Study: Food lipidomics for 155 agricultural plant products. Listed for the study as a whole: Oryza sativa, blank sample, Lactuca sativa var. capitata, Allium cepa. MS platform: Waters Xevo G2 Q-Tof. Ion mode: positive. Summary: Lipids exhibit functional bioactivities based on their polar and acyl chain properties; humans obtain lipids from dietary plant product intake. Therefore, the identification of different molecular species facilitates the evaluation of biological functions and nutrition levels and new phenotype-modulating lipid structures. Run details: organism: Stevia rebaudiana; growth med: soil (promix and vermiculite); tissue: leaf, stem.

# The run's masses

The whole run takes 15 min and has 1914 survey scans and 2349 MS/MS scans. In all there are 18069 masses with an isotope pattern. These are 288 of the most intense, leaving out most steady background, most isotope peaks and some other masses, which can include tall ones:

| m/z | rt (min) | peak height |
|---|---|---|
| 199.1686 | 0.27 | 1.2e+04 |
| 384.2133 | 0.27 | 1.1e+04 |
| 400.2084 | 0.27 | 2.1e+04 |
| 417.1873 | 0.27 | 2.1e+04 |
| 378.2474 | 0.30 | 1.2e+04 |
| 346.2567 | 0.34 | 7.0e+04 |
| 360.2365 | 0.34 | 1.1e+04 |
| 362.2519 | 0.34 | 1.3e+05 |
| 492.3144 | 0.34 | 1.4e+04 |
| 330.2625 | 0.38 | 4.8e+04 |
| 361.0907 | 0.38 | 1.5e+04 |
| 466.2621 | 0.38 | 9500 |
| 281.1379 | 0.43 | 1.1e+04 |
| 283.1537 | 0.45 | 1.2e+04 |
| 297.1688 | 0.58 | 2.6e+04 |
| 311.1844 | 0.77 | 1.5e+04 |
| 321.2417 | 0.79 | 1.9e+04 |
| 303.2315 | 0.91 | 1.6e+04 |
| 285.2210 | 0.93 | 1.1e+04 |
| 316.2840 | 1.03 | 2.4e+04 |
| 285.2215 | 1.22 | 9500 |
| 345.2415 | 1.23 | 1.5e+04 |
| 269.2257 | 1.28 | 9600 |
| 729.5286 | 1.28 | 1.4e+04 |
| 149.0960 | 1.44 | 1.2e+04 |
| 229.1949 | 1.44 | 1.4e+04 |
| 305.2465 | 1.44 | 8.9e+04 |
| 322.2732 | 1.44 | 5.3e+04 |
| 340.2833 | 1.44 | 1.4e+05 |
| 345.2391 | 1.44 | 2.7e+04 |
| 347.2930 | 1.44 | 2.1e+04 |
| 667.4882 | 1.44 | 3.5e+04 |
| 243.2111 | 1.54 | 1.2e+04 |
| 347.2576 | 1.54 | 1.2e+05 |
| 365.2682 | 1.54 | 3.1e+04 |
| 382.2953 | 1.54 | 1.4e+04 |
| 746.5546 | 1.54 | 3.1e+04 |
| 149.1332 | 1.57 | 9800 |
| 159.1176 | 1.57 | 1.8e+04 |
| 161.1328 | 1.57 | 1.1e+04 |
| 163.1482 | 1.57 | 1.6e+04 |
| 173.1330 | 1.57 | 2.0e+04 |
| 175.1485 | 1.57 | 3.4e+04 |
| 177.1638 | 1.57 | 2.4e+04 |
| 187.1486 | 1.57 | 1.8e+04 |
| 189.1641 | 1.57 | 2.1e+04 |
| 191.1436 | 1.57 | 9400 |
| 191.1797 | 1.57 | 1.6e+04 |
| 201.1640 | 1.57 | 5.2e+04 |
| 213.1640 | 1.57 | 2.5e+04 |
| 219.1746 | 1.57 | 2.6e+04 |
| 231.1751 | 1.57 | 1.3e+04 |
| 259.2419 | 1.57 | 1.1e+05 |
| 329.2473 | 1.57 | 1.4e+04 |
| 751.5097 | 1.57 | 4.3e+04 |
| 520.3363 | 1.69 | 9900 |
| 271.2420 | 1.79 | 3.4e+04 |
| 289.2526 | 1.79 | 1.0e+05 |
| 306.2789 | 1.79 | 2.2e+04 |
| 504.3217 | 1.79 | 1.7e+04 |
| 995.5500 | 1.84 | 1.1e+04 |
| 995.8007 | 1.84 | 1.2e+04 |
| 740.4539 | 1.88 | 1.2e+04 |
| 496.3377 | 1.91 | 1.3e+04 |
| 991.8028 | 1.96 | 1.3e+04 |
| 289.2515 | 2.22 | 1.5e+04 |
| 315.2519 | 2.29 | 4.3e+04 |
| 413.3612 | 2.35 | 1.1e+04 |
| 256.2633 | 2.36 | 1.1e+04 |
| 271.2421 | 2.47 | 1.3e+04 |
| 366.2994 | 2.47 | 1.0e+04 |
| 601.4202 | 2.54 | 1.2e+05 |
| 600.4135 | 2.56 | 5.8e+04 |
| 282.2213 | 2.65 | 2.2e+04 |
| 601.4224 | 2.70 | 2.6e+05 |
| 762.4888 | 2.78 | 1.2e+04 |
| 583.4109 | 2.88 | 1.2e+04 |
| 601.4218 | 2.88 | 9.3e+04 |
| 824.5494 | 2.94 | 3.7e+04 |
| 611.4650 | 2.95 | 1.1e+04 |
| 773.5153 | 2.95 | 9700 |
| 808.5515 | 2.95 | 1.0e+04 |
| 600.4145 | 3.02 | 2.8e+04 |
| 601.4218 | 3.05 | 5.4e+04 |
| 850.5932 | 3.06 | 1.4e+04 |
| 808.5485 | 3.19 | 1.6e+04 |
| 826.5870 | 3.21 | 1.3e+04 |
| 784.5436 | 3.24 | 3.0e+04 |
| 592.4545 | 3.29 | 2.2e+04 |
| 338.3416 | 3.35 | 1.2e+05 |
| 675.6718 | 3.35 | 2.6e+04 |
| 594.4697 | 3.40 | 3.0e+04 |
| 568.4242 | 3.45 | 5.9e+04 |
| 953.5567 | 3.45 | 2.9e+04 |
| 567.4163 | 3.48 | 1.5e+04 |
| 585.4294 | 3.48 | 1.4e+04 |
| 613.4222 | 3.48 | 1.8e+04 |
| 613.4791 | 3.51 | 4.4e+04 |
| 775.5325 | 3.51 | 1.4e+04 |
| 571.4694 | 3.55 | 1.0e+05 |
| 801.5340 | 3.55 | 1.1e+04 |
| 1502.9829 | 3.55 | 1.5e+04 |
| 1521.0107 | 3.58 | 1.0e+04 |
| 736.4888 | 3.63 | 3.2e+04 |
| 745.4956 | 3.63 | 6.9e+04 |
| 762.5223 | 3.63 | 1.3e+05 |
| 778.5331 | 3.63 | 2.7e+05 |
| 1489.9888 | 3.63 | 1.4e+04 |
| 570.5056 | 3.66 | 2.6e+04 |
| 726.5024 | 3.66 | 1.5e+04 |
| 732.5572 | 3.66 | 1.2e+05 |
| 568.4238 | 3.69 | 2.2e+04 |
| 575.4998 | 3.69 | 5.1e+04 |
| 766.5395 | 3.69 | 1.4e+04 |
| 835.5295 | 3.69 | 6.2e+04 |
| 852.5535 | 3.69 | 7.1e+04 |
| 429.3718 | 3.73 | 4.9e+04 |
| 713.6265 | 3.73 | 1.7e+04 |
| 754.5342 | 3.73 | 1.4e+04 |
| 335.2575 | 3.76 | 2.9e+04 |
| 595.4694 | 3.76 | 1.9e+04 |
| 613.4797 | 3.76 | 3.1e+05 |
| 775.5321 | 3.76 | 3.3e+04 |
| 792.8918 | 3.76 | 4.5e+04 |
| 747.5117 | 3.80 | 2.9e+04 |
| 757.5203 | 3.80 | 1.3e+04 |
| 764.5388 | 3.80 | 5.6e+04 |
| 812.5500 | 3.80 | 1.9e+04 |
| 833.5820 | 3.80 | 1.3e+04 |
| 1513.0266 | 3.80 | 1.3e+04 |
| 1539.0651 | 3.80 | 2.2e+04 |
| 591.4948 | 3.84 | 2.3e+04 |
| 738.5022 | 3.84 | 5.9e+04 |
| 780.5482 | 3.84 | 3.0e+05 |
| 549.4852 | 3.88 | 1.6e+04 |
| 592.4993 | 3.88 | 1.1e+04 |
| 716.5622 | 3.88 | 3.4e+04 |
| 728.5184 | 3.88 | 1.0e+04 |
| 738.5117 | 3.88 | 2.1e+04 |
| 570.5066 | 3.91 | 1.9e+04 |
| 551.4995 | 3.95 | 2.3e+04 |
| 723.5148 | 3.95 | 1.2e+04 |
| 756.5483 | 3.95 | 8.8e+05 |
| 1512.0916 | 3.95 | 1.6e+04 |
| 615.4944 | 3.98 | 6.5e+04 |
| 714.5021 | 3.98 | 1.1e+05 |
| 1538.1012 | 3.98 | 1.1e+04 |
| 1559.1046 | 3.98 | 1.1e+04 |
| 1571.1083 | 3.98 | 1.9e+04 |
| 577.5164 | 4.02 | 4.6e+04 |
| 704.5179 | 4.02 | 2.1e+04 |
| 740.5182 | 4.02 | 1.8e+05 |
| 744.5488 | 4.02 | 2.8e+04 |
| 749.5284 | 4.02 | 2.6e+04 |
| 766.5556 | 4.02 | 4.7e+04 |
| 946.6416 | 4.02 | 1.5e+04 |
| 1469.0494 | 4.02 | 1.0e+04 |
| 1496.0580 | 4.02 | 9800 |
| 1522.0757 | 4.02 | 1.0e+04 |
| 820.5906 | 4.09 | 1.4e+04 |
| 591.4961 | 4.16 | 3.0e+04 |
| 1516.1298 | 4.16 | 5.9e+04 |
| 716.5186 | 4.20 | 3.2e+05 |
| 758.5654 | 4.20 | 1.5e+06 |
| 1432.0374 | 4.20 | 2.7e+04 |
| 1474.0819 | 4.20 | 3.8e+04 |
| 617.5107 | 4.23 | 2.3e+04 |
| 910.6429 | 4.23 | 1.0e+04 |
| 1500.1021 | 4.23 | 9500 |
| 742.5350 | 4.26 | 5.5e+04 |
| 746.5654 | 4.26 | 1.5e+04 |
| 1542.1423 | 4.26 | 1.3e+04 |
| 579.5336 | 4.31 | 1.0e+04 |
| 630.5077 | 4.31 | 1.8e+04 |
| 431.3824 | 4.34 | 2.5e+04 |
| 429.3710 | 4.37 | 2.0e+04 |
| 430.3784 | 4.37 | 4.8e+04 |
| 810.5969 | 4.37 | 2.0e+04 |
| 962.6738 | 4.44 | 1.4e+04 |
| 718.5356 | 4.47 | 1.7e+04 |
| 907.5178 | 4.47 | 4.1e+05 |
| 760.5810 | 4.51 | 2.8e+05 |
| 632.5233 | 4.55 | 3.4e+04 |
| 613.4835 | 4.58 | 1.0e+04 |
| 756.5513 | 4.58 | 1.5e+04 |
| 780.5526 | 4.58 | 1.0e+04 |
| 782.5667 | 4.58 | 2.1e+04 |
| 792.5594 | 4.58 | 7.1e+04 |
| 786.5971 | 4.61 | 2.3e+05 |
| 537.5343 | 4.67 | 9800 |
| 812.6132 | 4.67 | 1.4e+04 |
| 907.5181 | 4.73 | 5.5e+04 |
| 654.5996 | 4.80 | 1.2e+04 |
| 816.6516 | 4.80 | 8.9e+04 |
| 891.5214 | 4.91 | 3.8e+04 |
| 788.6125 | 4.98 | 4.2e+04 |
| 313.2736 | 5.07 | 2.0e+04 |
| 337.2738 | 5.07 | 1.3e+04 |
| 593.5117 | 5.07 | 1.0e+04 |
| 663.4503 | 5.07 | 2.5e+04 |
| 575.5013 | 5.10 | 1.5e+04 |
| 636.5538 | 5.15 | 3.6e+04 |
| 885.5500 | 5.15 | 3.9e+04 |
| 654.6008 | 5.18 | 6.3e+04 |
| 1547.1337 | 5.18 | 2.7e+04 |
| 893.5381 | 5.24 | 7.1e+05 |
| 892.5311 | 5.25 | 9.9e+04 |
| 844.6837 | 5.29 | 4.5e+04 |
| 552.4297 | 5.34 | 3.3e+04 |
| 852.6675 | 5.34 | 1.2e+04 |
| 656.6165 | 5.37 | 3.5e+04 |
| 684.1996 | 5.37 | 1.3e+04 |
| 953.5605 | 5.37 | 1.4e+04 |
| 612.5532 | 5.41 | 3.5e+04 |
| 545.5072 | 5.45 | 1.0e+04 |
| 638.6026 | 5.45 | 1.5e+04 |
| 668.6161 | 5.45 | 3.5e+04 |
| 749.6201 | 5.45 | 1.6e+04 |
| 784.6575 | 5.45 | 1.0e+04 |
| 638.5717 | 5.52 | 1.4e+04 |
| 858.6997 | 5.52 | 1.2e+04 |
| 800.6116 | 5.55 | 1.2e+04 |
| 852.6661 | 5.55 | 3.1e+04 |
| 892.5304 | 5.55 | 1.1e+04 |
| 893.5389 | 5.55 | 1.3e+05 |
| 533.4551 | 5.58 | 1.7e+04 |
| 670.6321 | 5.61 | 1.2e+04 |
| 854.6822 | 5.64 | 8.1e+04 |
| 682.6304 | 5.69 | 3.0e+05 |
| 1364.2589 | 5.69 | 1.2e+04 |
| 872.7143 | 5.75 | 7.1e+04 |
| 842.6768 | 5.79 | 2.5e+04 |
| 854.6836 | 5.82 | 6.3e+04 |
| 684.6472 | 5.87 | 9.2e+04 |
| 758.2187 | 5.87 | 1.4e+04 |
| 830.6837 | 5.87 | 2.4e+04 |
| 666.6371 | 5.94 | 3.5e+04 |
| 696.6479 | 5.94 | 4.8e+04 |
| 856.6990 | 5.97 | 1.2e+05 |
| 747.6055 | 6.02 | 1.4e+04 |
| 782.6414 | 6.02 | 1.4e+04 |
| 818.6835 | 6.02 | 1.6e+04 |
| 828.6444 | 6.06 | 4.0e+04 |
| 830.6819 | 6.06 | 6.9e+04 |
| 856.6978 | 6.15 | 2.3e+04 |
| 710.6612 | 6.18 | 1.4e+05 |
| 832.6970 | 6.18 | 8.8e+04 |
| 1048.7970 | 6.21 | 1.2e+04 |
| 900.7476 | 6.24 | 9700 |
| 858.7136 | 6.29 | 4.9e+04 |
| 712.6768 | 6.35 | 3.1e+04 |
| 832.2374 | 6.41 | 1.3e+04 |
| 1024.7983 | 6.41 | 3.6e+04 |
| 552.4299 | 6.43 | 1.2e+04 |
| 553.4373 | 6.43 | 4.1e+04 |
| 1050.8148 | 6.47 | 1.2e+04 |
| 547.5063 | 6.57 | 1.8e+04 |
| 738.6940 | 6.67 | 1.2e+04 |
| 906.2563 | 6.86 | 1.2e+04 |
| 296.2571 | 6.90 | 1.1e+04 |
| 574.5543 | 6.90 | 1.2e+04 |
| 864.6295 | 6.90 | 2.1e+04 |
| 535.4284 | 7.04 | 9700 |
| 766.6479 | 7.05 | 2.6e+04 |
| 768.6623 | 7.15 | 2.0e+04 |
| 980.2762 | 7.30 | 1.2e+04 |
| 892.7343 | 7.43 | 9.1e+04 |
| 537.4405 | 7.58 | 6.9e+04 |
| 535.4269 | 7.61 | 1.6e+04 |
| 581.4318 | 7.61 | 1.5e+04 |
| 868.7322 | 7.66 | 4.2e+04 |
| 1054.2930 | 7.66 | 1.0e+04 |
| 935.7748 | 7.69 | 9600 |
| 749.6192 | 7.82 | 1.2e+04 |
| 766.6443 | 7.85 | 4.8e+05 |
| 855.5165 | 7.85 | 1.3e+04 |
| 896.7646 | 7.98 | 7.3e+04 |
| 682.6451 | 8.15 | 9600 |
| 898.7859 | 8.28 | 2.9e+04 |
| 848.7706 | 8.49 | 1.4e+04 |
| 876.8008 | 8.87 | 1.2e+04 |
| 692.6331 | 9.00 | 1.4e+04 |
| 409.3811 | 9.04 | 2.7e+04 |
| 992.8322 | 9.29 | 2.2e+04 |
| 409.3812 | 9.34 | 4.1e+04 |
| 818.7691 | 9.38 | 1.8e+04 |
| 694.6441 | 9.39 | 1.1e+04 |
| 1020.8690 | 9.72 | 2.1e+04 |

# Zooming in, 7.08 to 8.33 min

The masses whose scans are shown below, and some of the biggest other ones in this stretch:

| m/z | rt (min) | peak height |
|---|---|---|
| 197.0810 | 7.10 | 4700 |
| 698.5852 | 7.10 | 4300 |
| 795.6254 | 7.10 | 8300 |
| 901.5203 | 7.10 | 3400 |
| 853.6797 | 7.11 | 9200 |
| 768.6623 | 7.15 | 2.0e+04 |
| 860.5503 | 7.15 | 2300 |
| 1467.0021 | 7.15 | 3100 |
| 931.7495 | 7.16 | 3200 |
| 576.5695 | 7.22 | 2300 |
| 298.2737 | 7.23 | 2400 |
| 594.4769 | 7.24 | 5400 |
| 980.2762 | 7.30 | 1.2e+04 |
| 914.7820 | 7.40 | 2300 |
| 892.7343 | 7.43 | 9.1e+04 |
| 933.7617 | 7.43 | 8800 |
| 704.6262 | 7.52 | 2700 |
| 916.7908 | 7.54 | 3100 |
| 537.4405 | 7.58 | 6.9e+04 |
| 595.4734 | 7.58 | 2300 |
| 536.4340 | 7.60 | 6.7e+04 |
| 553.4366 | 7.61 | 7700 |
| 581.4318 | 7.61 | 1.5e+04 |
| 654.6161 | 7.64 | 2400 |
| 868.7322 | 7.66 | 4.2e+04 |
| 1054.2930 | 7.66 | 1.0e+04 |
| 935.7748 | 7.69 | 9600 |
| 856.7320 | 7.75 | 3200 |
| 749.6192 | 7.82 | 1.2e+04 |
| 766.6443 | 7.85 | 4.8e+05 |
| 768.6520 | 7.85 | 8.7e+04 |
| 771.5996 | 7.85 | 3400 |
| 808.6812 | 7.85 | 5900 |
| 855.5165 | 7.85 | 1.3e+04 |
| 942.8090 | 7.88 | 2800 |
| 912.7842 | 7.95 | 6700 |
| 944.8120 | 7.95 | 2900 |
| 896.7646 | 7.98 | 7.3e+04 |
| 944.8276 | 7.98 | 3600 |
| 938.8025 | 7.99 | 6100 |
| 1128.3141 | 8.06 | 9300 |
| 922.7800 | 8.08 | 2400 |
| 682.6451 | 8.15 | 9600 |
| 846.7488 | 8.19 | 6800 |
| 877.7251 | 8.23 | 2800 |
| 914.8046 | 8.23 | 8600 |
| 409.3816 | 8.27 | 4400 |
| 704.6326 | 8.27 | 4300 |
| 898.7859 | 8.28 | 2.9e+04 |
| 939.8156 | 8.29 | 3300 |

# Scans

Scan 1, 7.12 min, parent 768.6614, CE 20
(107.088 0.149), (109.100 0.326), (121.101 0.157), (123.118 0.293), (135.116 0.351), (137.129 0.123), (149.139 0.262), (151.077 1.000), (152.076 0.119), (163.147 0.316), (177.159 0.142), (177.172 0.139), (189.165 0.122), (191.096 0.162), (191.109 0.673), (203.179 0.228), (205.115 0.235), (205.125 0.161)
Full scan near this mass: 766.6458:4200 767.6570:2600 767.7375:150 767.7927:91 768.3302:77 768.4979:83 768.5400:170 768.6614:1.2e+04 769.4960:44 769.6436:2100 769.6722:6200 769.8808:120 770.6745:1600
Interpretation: Ion C53H86NO2+, likely [M+NH4]+ of C53H82O2; structure open. Estimated probability 0.86. Class: Prenol lipids. This scan alone may not settle the call.
Possible structures for C53H82O2 [M+NH4]+ (probability): 0.23 plastochromanol 8, CC(C)=CCCC(C)=CCCC(C)=CCCC(C)=CCCC(C)=CCCC(C)=CCCC(C)=CCCC(C)=CCCC1(C)CCc2cc(O)c(C)c(C)c2O1; 0.10 plastoquinol-9, CC(C)=CCCC(C)=CCCC(C)=CCCC(C)=CCCC(C)=CCCC(C)=CCCC(C)=CCCC(C)=CCCC(C)=CCc1cc(O)c(C)c(C)c1O; 0.67 none of these
Assigned peaks: 109.100: C8H13+; 123.118: C9H15+; 135.116: C10H15+; 163.147: C12H19+; 189.165: C14H21+; 191.109: C12H15O2+; 203.179: C15H23+; 205.125: C13H17O2+

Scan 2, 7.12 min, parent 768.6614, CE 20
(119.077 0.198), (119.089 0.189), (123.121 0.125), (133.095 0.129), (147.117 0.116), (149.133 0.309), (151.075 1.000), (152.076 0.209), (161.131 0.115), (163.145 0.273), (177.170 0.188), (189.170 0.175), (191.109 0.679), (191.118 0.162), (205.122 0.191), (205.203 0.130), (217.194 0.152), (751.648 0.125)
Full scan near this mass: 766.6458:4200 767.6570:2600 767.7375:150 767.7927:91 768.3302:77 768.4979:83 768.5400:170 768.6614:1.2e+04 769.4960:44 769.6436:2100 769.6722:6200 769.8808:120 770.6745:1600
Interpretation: Ion C53H86NO2+, likely [M+NH4]+ of C53H82O2; structure open. Estimated probability 0.86. Class: Prenol lipids. This scan alone may not settle the call.
Possible structures for C53H82O2 [M+NH4]+ (probability): 0.23 plastochromanol 8, CC(C)=CCCC(C)=CCCC(C)=CCCC(C)=CCCC(C)=CCCC(C)=CCCC(C)=CCCC(C)=CCCC1(C)CCc2cc(O)c(C)c(C)c2O1; 0.10 plastoquinol-9, CC(C)=CCCC(C)=CCCC(C)=CCCC(C)=CCCC(C)=CCCC(C)=CCCC(C)=CCCC(C)=CCCC(C)=CCc1cc(O)c(C)c(C)c1O; 0.67 none of these
Assigned peaks: 147.117: C11H15+; 149.133: C11H17+; 151.075: C9H11O2+; 161.131: C12H17+; 191.109: C12H15O2+; 205.122: C13H17O2+; 217.194: C16H25+

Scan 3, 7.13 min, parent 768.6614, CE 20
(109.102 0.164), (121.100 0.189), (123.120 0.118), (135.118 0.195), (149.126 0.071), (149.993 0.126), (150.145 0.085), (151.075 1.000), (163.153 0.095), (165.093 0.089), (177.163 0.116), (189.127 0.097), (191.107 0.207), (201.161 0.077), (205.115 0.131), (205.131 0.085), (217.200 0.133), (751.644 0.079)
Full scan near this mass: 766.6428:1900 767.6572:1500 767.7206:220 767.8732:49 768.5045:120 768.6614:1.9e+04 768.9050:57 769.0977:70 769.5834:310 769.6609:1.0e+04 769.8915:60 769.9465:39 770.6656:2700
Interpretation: Ion formula probably C53H86NO2+. Estimated probability 0.57.
Assigned peaks: 109.102: C8H13+; 135.118: C10H15+; 151.075: C9H11O2+; 177.163: C13H21+; 189.127: C13H17O+; 191.107: C12H15O2+; 751.644: C53H83O2+ (loss of NH3)

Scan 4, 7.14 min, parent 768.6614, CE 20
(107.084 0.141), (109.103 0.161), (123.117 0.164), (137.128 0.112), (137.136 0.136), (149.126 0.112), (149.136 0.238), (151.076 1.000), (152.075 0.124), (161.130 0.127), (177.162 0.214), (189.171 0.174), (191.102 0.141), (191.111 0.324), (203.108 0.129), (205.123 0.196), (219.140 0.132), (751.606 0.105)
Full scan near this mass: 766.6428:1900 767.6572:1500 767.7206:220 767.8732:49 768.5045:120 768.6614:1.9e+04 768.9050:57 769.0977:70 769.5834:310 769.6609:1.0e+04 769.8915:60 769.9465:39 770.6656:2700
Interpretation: Ion formula probably C53H86NO2+. This scan alone may not settle the call. Estimated probability 0.79.
Assigned peaks: 107.084: C8H11+; 123.117: C9H15+; 151.076: C9H11O2+; 177.162: C13H21+; 203.108: C13H15O2+; 205.123: C13H17O2+; 219.140: C14H19O2+

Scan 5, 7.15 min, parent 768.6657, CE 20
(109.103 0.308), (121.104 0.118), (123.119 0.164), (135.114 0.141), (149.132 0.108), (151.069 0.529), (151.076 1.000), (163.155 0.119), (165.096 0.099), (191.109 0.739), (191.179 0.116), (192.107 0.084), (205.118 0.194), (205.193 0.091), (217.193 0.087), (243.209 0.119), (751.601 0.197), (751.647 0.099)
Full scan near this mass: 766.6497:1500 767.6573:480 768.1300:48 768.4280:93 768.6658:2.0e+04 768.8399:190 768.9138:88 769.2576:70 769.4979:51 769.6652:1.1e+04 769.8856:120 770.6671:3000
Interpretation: Ion formula probably C53H86NO2+. Some main peaks are unassigned, so the spectrum may be mixed.

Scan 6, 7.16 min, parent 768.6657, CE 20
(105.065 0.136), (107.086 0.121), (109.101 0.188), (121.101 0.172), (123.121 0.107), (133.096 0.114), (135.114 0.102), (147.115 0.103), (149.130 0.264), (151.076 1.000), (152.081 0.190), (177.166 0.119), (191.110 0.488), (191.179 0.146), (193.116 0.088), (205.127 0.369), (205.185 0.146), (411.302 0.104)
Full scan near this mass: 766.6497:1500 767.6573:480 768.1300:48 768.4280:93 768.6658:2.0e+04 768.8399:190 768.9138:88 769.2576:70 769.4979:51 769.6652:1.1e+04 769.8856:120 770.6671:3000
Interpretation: Ion formula probably C53H86NO2+. This scan alone may not settle the call. Some main peaks are unassigned, so the spectrum may be mixed.

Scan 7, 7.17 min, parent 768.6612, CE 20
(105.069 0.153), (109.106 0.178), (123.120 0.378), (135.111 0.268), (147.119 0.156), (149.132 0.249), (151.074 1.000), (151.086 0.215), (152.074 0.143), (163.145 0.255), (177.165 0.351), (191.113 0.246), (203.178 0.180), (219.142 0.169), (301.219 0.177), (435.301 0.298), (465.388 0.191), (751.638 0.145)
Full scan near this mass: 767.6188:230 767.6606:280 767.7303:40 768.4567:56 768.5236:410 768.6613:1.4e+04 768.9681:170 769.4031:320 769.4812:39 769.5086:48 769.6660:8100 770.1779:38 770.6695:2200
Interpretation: Ion formula probably C53H86NO2+. This scan alone may not settle the call. Some main peaks are unassigned, so the spectrum may be mixed.

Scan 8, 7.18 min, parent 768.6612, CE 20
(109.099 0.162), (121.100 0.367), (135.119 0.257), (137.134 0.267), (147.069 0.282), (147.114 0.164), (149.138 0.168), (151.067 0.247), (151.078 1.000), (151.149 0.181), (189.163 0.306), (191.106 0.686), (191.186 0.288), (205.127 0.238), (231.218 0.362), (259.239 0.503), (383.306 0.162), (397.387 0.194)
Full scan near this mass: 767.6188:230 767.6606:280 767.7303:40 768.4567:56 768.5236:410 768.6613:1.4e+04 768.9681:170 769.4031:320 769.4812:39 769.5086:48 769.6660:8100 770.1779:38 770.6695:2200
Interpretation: The ion is C53H86NO2+. Estimated probability 0.91. Class: Prenol lipids. This scan alone may not settle the call.
Assigned peaks: 109.099: C8H13+; 137.134: C10H17+; 151.149: C11H19+; 189.163: C14H21+; 191.106: C12H15O2+; 259.239: C19H31+; 397.387: C29H49+

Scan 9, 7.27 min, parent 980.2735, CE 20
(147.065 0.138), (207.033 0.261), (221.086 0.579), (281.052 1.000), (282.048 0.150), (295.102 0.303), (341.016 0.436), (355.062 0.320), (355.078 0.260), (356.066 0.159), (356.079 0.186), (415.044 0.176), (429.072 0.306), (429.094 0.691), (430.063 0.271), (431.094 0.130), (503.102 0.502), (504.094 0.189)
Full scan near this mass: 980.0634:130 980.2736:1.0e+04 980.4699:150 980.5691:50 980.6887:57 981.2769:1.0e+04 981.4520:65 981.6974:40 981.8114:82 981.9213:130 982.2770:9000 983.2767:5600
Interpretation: Reads as siloxane background ion. This scan alone may not settle the call. Estimated probability 0.93.

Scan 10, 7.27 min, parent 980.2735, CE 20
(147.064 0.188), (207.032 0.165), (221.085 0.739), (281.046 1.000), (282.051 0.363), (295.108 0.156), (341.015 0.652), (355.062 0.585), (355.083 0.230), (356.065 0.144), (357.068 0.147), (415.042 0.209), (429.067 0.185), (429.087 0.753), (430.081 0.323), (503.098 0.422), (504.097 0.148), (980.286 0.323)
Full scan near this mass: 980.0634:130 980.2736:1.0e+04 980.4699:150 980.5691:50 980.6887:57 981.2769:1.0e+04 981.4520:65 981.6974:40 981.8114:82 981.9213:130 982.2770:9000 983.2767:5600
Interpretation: Reads as siloxane background ion. This scan alone may not settle the call. Estimated probability 0.93.

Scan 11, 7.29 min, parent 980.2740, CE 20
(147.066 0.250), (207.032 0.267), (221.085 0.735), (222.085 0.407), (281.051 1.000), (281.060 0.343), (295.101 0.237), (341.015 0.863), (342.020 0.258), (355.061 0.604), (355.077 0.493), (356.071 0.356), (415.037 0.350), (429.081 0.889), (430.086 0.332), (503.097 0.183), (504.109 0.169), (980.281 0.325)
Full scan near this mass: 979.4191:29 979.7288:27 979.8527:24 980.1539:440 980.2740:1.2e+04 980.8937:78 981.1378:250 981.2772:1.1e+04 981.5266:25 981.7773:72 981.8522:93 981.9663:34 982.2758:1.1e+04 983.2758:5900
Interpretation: Reads as siloxane background ion. Estimated probability 0.95.

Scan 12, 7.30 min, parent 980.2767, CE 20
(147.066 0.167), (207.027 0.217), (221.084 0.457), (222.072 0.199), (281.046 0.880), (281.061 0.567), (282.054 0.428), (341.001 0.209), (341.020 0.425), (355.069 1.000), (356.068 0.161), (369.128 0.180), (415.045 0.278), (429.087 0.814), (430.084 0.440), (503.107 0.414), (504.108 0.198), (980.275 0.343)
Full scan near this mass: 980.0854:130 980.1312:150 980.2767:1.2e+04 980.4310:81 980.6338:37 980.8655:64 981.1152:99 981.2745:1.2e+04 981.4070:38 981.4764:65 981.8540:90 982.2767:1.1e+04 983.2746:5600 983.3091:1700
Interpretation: Reads as siloxane background ion. Estimated probability 0.95.

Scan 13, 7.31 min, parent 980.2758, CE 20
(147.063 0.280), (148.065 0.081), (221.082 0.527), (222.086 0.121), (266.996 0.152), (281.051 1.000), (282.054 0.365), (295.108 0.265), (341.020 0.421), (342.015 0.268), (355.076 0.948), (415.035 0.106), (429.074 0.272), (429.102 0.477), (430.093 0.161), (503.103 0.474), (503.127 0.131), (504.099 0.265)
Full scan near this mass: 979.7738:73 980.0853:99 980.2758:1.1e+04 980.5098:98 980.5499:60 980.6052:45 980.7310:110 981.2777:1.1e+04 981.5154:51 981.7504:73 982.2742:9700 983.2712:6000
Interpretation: Reads as siloxane background ion. Estimated probability 0.95.

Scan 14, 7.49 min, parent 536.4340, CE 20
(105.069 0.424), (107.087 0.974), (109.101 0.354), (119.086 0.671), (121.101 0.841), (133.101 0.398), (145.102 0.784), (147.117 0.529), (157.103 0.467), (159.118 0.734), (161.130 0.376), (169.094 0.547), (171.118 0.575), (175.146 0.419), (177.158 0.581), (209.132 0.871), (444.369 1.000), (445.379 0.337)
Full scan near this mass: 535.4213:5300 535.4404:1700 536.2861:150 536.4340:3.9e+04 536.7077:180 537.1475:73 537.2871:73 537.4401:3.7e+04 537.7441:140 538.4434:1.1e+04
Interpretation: Low-mass fragments fit 145.102 C11H13+, 107.087 C8H11+. No formula scored well. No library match.

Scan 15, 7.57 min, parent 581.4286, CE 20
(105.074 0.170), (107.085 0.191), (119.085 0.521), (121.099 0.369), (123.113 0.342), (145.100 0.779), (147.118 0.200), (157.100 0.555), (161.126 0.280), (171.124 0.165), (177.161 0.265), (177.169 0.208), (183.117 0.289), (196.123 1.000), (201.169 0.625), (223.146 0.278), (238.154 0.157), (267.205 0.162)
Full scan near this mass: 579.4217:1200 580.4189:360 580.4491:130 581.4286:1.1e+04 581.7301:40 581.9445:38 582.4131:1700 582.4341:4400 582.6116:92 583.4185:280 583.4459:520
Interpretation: Ion formula probably C41H57O2+. This scan alone may not settle the call. Some main peaks are unassigned, so the spectrum may be mixed.

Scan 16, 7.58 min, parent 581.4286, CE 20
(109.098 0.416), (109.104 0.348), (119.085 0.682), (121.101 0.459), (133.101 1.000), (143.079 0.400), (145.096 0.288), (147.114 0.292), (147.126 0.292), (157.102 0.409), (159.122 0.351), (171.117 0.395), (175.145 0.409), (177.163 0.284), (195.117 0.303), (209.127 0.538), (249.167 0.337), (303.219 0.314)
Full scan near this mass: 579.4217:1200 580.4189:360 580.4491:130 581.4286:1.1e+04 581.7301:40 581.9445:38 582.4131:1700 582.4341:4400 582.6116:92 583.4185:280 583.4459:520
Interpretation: Ion formula probably C41H57O2+. This scan alone may not settle the call. Some main peaks are unassigned, so the spectrum may be mixed.

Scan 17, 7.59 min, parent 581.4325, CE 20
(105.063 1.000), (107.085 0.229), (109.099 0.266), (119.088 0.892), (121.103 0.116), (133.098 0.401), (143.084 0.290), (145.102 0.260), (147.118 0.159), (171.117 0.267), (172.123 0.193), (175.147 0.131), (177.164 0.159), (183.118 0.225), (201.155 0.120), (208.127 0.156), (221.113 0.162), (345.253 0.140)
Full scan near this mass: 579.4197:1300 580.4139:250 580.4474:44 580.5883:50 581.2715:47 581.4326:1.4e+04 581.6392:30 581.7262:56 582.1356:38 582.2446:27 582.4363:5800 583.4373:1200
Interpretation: Ion formula probably C41H57O2+. This scan alone may not settle the call. Some main peaks are unassigned, so the spectrum may be mixed.

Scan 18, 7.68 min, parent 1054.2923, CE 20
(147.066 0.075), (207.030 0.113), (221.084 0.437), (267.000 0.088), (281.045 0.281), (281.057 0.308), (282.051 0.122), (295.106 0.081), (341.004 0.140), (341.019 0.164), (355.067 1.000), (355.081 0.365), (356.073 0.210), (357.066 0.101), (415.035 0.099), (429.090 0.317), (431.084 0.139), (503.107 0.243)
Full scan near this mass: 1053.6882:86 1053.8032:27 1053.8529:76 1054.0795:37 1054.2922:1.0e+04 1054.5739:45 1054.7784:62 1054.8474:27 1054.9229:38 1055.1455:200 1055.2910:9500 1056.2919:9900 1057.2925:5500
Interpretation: Reads as siloxane background ion. Estimated probability 0.95.

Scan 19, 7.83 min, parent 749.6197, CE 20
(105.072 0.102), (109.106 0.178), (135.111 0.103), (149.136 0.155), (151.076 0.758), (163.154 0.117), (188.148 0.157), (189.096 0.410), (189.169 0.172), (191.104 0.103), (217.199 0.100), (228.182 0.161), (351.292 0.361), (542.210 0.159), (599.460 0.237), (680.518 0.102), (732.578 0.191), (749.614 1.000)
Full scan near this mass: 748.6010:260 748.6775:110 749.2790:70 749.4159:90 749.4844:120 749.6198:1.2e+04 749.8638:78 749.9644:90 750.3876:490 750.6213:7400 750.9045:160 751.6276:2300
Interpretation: Ion formula probably C53H81O2+. This scan alone may not settle the call. Some main peaks are unassigned, so the spectrum may be mixed.

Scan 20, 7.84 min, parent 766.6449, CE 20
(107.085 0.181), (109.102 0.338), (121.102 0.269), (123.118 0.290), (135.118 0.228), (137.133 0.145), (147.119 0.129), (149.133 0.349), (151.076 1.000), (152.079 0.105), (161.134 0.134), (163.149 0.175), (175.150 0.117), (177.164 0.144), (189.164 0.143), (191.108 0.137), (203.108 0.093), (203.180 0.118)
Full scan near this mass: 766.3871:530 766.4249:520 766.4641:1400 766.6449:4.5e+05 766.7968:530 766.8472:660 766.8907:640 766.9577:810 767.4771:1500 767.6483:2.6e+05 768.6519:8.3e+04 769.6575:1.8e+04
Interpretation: Comes out with scan 19, and the two masses fit one molecule, C53H80O2, as [M+H]+ there and [M+NH4]+ here. So this ion is probably C53H84NO2+.
Possible structures for C53H80O2 [M+NH4]+ (probability): 0.46 Plastoquinone, CC(C)=CCCC(C)=CCCC(C)=CCCC(C)=CCCC(C)=CCCC(C)=CCCC(C)=CCCC(C)=CCCC(C)=CCC1=CC(=O)C(C)=C(C)C1=O; 0.04 CC(C)=CCCC(C)=CCCC(C)=CCCC(C)=CCCC(C)=CCCC=C(C)CCC(C)=CCCC(C)=CCCC(C)=CCC1=CC(=O)C(C)=C(C)C1=O; 0.50 none of these
Assigned peaks: 107.085: C8H11+; 109.102: C8H13+; 123.118: C9H15+; 135.118: C10H15+; 137.133: C10H17+; 149.133: C11H17+; 151.076: C9H11O2+; 163.149: C12H19+; 175.150: C13H19+; 177.164: C13H21+; 189.164: C14H21+; 191.108: C12H15O2+; 203.108: C13H15O2+; 203.180: C15H23+

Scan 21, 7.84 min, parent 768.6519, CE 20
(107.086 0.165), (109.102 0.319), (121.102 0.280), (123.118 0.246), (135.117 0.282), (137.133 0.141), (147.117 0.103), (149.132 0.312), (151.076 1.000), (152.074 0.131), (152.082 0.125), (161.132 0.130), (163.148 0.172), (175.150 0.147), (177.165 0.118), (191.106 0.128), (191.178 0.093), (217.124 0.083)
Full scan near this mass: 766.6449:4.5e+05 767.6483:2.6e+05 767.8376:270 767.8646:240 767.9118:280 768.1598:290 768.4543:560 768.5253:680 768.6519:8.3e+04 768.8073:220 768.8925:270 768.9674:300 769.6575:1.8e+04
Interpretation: Low-mass fragments fit 147.117 C11H15+, 123.118 C9H15+, 109.102 C8H13+. No formula scored well. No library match.

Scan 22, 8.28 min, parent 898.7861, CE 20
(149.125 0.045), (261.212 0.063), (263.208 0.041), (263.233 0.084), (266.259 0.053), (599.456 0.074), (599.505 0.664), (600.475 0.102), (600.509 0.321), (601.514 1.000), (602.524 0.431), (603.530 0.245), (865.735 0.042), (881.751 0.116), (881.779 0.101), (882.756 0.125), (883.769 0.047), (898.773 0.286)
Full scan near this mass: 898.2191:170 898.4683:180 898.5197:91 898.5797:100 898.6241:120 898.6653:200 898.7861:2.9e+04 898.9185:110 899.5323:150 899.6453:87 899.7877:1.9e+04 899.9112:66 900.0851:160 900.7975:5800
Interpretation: triacylglycerol; TG 54:5; C57H100O6; [M+NH4]+. Only the total of carbons and double bonds is known.
Assigned peaks: 599.505: C39H67O4+; 601.514: C39H69O4+; 603.530: C39H71O4+; 882.756: C56H100NO6+ (loss of CH4)

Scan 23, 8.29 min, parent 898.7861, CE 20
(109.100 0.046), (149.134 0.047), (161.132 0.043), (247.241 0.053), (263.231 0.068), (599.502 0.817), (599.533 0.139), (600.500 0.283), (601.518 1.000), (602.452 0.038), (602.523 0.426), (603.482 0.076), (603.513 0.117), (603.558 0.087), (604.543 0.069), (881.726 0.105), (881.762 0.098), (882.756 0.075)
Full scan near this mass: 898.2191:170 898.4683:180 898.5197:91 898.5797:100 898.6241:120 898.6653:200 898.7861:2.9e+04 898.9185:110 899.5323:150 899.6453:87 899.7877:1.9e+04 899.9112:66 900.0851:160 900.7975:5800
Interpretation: The ion is C57H104NO6+. Estimated probability 0.99. Class: Glycerolipids.
Assigned peaks: 109.100: C8H13+; 149.134: C11H17+; 161.132: C12H17+; 247.241: C18H31+; 599.502: C39H67O4+; 599.533: C40H71O3+; 600.500: C38H66NO4+; 601.518: C39H69O4+; 603.558: C36H75O6+; 881.762: C57H101O6+ (loss of NH3); 882.756: C56H100NO6+ (loss of CH4)

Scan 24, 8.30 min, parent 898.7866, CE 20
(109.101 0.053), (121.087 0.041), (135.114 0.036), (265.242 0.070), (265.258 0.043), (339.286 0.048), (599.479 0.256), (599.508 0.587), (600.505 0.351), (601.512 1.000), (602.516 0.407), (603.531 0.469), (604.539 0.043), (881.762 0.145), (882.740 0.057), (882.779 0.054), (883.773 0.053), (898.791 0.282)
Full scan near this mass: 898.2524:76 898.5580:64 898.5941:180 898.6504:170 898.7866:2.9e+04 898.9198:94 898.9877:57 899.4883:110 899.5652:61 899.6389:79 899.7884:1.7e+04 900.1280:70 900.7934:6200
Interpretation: The ion is C57H104NO6+. Estimated probability 0.99.
Assigned peaks: 109.101: C8H13+; 339.286: C21H39O3+; 599.508: C39H67O4+; 600.505: C38H66NO4+; 603.531: C39H71O4+; 881.762: C57H101O6+ (loss of NH3); 898.791: precursor

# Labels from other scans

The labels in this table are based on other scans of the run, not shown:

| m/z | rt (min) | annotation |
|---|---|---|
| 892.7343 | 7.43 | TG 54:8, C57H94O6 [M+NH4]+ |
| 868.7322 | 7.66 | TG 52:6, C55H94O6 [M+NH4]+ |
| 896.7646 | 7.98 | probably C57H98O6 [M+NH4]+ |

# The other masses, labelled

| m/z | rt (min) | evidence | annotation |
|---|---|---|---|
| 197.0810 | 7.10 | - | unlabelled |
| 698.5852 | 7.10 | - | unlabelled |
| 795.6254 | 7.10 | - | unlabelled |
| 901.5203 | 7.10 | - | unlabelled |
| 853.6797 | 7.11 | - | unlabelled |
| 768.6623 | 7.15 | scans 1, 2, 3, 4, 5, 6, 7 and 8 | probably C53H82O2 [M+NH4]+ |
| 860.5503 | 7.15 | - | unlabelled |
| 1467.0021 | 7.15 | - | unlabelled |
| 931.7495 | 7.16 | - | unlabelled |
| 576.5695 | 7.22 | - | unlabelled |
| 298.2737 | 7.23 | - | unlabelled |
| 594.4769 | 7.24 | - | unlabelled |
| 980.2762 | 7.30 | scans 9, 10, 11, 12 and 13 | probably a siloxane background ion |
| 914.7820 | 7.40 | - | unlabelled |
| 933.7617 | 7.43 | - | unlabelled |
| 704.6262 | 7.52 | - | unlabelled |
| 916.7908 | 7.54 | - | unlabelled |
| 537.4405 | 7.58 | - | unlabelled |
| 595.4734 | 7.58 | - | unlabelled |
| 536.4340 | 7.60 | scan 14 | unlabelled |
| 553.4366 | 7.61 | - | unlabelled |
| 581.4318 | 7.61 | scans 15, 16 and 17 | tentatively C41H57O2+ (the spectrum may be mixed) |
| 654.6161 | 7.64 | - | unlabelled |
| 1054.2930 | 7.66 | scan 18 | probably a siloxane background ion |
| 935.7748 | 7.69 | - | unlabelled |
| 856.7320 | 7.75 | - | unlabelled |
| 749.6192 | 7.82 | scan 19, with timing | probably [M+H]+ of the molecule that gives 766.6443 (C53H80O2) |
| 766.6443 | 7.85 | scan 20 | probably C53H80O2 [M+NH4]+ |
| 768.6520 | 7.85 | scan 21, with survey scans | probably an isotope peak of 766.6443 |
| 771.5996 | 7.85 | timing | probably [M+Na]+ of the molecule that gives 766.6443 (C53H80O2) |
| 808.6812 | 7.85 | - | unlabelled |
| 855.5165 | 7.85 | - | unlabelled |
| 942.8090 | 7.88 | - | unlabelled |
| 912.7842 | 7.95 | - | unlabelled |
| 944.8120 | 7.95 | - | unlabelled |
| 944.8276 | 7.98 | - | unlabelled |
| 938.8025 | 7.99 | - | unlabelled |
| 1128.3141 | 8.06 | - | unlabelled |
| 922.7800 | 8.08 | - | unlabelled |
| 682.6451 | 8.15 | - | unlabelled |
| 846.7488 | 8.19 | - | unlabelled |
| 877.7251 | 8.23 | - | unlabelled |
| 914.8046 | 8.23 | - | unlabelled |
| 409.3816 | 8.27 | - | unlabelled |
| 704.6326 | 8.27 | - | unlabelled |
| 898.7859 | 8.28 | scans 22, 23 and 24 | TG 54:5, C57H100O6 [M+NH4]+ |
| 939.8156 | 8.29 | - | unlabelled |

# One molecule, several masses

- At 7.85 min, 3 masses probably come from one molecule, C53H80O2: 766.6443 [M+NH4]+, 749.6192 [M+H]+ and 771.5996 [M+Na]+.